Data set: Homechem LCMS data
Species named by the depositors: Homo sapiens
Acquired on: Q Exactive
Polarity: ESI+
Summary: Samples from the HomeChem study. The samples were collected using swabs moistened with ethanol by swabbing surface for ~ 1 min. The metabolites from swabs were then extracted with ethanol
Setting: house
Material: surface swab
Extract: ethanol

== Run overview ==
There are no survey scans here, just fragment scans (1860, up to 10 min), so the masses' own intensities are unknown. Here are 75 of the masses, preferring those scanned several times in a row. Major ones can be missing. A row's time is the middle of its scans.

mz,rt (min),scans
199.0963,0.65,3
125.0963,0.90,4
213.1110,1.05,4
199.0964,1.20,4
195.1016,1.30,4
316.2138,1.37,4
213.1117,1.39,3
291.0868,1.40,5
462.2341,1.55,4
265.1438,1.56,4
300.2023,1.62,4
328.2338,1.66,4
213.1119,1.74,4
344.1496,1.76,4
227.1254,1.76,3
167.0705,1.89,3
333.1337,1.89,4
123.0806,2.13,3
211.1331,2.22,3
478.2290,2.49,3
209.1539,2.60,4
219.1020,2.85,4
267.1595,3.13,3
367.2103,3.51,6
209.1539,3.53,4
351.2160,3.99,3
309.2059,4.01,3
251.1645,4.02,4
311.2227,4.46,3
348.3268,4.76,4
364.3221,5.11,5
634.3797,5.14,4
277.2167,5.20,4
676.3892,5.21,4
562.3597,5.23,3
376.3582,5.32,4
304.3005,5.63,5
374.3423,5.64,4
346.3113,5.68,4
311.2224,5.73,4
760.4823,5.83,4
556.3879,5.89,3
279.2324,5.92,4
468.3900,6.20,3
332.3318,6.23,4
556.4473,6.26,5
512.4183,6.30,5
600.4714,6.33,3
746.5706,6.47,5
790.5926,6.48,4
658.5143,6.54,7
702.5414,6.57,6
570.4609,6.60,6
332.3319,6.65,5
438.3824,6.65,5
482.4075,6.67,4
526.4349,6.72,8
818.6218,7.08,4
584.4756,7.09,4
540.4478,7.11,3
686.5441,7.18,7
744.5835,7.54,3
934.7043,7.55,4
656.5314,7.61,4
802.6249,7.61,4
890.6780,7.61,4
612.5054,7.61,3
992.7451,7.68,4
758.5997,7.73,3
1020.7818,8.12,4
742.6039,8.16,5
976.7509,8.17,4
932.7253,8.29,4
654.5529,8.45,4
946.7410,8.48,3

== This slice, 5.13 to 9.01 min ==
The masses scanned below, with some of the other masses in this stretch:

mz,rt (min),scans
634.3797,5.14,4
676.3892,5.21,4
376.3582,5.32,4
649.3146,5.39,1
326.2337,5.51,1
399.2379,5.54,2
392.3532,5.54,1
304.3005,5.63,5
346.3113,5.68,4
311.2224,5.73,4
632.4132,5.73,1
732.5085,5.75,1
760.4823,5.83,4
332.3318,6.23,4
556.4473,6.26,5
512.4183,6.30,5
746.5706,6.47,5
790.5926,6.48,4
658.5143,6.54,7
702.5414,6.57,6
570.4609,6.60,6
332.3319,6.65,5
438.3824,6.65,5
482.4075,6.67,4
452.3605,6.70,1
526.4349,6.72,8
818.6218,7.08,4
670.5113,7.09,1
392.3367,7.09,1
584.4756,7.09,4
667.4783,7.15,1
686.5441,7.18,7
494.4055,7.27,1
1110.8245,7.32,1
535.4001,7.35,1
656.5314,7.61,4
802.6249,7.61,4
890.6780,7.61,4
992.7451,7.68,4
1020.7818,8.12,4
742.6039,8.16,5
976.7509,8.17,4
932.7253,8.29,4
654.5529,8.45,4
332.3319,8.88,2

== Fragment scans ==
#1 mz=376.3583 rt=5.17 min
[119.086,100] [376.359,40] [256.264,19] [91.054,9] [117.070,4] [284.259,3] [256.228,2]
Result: C25H46NO+; most likely C25H46NO as [M]+. No structure assigned. Likely class: Benzene and substituted derivatives.
Peak formulas, by exact mass: 376.359: precursor; 256.264: C16H34NO+ (loss of C9H12); 119.086: C9H11+; 91.054: C7H7+
Possible structures for C25H46NO [M]+ (probability): 0.15 CCc1ccc(C[N+](C)(C)CCCCCCCCCCCCCCO)cc1 (in silico); 0.85 none of these

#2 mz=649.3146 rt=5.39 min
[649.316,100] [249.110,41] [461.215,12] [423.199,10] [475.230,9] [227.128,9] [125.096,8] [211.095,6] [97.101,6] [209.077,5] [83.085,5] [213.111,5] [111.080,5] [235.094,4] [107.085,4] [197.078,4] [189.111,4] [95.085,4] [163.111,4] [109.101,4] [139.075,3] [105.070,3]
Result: Small ions: 109.101 C8H13+, 107.085 C8H11+, 105.070 C8H9+, 97.101 C7H13+, 95.085 C7H11+, 83.085 C6H11+.

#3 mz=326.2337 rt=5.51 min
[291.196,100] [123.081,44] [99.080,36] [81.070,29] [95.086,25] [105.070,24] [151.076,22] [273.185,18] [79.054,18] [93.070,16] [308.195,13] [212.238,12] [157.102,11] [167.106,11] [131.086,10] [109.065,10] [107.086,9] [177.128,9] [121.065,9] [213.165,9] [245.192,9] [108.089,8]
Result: C18H32NO4+; most likely C18H28O4 as [M+NH4]+. No structure assigned.
Peak formulas, by exact mass: 291.196: C18H27O3+ (loss of H2O + NH3); 273.185: C18H25O2+ (loss of 2 H2O + NH3); 212.238: C14H30N+ (loss of C4H2O4); 177.128: C12H17O+ (loss of C6H15NO3); 167.106: C10H15O2+ (loss of C8H17NO2); 157.102: C12H13+; 151.076: C9H11O2+ (loss of C9H21NO2); 131.086: C10H11+; 123.081: C8H11O+; 121.065: C8H9O+; 109.065: C7H9O+; 107.086: C8H11+; 105.070: C8H9+; 99.080: C6H11O+; 95.086: C7H11+; 93.070: C7H9+; 81.070: C6H9+; 79.054: C6H7+

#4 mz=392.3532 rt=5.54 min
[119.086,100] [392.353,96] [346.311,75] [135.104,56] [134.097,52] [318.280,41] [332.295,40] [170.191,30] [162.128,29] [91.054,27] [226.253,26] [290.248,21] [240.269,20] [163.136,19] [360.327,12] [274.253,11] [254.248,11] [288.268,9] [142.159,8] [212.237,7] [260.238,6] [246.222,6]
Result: Ion formula probably C25H46NO2+.
Peak formulas, by exact mass: 392.353: precursor; 360.327: C24H42NO+ (loss of CH4O); 346.311: C23H40NO+ (loss of C2H6O); 332.295: C22H38NO+ (loss of C3H8O); 318.280: C21H36NO+ (loss of C4H10O); 290.248: C19H32NO+ (loss of C6H14O); 288.268: C20H34N+ (loss of C5H12O2); 274.253: C19H32N+ (loss of C6H14O2); 260.238: C18H30N+ (loss of C7H16O2); 254.248: C16H32NO+ (loss of C9H14O); 246.222: C17H28N+ (loss of C8H18O2); 240.269: C16H34N+ (loss of C9H12O2); 226.253: C15H32N+ (loss of C10H14O2); 212.237: C14H30N+ (loss of C11H16O2); 170.191: C11H24N+; 163.136: C11H17N+•; 162.128: C11H16N+; 142.159: C9H20N+; 135.104: C9H13N+•; 134.097: C9H12N+; 119.086: C9H11+; 91.054: C7H7+

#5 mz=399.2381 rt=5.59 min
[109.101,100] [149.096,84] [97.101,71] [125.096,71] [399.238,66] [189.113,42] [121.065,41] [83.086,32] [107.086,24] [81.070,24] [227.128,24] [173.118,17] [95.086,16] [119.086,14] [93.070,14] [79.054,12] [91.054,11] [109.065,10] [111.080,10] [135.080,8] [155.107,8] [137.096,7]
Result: Ion formula probably C21H35O7+. Possibly formed in the source.
Peak formulas, by exact mass: 399.238: precursor; 227.128: C12H19O4+ (loss of C9H16O3); 189.113: C9H17O4+; 173.118: C9H17O3+; 155.107: C9H15O2+; 149.096: C10H13O+; 137.096: C9H13O+; 135.080: C9H11O+; 125.096: C8H13O+; 121.065: C8H9O+; 119.086: C9H11+; 111.080: C7H11O+; 109.101: C8H13+; 109.065: C7H9O+; 107.086: C8H11+; 97.101: C7H13+; 95.086: C7H11+; 93.070: C7H9+; 91.054: C7H7+; 83.086: C6H11+; 81.070: C6H9+; 79.054: C6H7+

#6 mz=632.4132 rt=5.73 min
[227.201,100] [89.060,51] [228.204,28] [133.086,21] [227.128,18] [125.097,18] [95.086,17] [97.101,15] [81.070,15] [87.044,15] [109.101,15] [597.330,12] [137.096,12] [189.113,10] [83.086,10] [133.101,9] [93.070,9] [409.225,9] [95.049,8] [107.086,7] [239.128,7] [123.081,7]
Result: Formula candidates: C31H58N3O10+, score 0.11. Small ions: 137.096 C9H13O+, 133.101 C10H13+, 133.086 C6H13O3+, 125.097 C8H13O+, 123.081 C8H11O+, 109.101 C8H13+, 107.086 C8H11+, 97.101 C7H13+, 95.086 C7H11+, 95.049 C6H7O+, 93.070 C7H9+, 89.060 C4H9O2+, 87.044 C4H7O2+, 83.086 C6H11+, 81.070 C6H9+.

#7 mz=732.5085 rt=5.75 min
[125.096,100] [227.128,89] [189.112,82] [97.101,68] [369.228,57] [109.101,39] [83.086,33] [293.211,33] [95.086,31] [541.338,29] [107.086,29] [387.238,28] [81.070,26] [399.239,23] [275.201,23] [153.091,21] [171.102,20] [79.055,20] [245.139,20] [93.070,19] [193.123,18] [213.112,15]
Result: Formula candidates: C39H74NO9S+, score 0.10. Small ions: 171.102 C9H15O3+, 153.091 C9H13O2+, 125.096 C8H13O+, 109.101 C8H13+, 107.086 C8H11+, 97.101 C7H13+, 95.086 C7H11+, 93.070 C7H9+, 83.086 C6H11+, 81.070 C6H9+, 79.055 C6H7+.

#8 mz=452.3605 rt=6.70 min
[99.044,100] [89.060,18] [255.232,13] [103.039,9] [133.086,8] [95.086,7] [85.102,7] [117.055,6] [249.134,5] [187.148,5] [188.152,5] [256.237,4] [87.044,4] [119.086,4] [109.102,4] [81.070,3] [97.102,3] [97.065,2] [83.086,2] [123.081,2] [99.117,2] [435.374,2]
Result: Ion formula probably C23H50NO7+. A better scan would help confirm this.
Peak formulas, by exact mass: 187.148: C14H19+; 133.086: C6H13O3+; 117.055: C5H9O3+; 103.039: C4H7O3+; 99.044: C5H7O2+; 95.086: C7H11+; 89.060: C4H9O2+; 87.044: C4H7O2+; 85.102: C6H13+

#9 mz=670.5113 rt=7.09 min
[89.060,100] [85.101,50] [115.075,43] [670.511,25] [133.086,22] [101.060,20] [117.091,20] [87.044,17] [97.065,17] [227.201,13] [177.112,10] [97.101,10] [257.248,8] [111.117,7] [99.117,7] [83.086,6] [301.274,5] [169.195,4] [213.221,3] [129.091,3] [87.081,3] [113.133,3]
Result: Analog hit: Polidocanol | CCCCCCCCCCCCOCCOCCOCCOCCOCCOCCOCCOCCOCCO | [M+NH4]+ | delta +70.0419 | +C4H6O. 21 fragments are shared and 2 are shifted. Likely C34H68O11, observed as [M+NH4]+. The scaffold is a hypothesis.
Peak formulas, by exact mass: 670.511: precursor; 301.274: C18H37O3+; 257.248: C16H33O2+; 213.221: C14H29O+; 177.112: C8H17O4+; 169.195: C12H25+; 133.086: C6H13O3+; 117.091: C6H13O2+; 115.075: C6H11O2+; 113.133: C8H17+; 111.117: C8H15+; 99.117: C7H15+; 97.101: C7H13+; 89.060: C4H9O2+; 87.044: C4H7O2+; 85.101: C6H13+; 83.086: C6H11+

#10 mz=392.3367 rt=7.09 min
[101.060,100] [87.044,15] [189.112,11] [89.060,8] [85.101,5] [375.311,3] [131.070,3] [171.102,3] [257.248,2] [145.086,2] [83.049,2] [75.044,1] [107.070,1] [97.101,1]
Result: C21H46NO5+; most likely C21H42O5 as [M+NH4]+. No structure assigned.
Peak formulas, by exact mass: 189.112: C9H17O4+; 101.060: C5H9O2+; 87.044: C4H7O2+; 85.101: C6H13+

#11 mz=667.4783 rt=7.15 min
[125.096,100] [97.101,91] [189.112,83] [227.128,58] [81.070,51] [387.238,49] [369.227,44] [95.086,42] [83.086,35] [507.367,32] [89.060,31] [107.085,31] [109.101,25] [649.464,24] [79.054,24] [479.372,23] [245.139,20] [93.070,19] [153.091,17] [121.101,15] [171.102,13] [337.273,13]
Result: Ion formula probably C38H67O9+.
Peak formulas, by exact mass: 507.367: C30H51O6+ (loss of C8H16O3); 479.372: C29H51O5+ (loss of C9H16O4); 387.238: C20H35O7+; 369.227: C20H33O6+; 337.273: C21H37O3+; 245.139: C12H21O5+; 227.128: C12H19O4+; 189.112: C9H17O4+; 171.102: C9H15O3+; 153.091: C9H13O2+; 125.096: C8H13O+; 121.101: C9H13+; 109.101: C8H13+; 107.085: C8H11+; 97.101: C7H13+; 95.086: C7H11+; 93.070: C7H9+; 83.086: C6H11+; 81.070: C6H9+; 79.054: C6H7+

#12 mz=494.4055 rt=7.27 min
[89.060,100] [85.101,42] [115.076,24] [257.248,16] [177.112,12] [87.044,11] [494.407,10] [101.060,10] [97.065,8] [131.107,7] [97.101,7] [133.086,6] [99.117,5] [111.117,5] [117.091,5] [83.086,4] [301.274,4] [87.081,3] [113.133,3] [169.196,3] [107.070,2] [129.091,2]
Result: Formula candidates: C26H56NO7+, score 0.82. If right, neutral C26H52O7, [M+NH4]+. If C26H56NO7+: fragment formulas: 257.248 C16H33O2+, 131.107 C7H15O2+, 117.091 C6H13O2+, 115.076 C6H11O2+, 111.117 C8H15+, 101.060 C5H9O2+, 99.117 C7H15+, 97.101 C7H13+, 97.065 C6H9O+, 87.044 C4H7O2+, 85.101 C6H13+.

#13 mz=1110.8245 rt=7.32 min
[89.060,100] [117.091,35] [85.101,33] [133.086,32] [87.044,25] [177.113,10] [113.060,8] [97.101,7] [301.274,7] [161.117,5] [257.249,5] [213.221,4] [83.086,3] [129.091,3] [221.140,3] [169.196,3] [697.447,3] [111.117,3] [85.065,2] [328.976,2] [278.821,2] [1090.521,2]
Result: Small ions: 133.086 C6H13O3+, 117.091 C6H13O2+, 113.060 C6H9O2+, 97.101 C7H13+, 89.060 C4H9O2+, 87.044 C4H7O2+, 85.101 C6H13+.

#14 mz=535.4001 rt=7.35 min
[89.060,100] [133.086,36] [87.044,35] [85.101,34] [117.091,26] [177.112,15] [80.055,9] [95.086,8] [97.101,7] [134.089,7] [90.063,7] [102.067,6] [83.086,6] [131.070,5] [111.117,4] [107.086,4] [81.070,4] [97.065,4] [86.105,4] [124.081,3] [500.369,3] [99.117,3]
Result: Small ions: 133.086 C6H13O3+, 131.070 C6H11O3+, 117.091 C6H13O2+, 97.101 C7H13+, 95.086 C7H11+, 89.060 C4H9O2+, 87.044 C4H7O2+, 85.101 C6H13+, 83.086 C6H11+.

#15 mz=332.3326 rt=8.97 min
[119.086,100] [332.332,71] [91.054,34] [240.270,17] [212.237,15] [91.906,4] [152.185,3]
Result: [M]+ of C23H42N; probably dodecyl-[(4-ethylphenyl)methyl]-dimethylazanium, CCCCCCCCCCCC[N+](C)(C)Cc1ccc(CC)cc1 or a near isomer. Likely class: Benzene and substituted derivatives.
Peak formulas, by exact mass: 332.332: precursor; 212.237: C14H30N+ (loss of C9H12); 119.086: C9H11+; 91.054: C7H7+

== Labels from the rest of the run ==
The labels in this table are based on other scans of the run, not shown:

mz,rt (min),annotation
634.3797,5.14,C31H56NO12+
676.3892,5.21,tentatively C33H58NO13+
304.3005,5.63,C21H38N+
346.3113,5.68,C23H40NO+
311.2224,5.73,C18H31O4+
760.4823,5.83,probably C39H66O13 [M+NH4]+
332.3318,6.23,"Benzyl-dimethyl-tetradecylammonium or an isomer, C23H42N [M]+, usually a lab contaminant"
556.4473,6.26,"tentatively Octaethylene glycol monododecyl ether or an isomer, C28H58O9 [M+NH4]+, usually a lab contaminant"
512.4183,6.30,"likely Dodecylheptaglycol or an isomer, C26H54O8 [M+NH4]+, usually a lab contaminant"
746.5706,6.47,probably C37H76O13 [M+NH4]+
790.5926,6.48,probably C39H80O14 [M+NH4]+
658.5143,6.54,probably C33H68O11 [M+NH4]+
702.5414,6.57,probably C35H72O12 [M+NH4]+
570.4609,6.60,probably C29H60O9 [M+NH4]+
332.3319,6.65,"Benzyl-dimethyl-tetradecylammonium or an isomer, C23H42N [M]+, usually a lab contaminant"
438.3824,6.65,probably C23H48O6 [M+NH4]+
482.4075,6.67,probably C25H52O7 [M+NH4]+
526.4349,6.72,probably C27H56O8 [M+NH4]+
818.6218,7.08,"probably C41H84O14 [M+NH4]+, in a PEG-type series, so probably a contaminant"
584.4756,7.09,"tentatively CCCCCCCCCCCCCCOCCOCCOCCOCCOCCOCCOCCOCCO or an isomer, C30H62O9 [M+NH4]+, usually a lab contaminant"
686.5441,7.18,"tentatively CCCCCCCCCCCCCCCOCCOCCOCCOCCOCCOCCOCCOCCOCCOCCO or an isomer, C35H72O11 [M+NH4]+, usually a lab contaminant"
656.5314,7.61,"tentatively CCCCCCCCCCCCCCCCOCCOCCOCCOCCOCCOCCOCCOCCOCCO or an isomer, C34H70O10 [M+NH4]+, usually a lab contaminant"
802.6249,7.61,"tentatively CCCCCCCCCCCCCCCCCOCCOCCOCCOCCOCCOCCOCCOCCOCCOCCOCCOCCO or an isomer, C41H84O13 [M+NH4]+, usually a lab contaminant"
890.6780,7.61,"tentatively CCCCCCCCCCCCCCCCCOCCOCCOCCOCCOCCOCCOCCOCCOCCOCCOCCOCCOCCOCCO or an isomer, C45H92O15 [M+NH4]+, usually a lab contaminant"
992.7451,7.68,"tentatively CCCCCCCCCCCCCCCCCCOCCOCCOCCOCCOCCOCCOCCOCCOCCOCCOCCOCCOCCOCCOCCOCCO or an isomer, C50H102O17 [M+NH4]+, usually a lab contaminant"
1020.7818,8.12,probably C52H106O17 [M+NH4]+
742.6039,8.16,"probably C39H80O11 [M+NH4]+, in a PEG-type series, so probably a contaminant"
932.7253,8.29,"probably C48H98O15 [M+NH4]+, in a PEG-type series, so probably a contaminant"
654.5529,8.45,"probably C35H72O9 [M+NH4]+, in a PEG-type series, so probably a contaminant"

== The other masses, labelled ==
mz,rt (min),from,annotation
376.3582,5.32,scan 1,probably C25H46NO [M]+
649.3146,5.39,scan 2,unknown
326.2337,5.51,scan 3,probably C18H28O4 [M+NH4]+
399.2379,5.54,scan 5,tentatively C21H35O7+
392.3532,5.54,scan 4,tentatively C25H46NO2+
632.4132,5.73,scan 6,unknown
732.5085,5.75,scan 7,unknown
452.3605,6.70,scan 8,tentatively C23H50NO7+
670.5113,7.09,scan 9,"probably C34H68O11 [M+NH4]+, in a PEG-type series, so probably a contaminant"
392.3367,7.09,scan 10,probably C21H42O5 [M+NH4]+
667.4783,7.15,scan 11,tentatively C38H67O9+
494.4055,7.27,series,"probably a PEG-type polymer or detergent, one of a series 44.026 Da apart in neutral mass"
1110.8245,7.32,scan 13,unknown
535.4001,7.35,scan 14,unknown
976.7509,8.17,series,"probably a PEG-type polymer or detergent, one of a series 44.026 Da apart in neutral mass"
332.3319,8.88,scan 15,"likely dodecyl-[(4-ethylphenyl)methyl]-dimethylazanium or an isomer, C23H42N [M]+, usually a lab contaminant"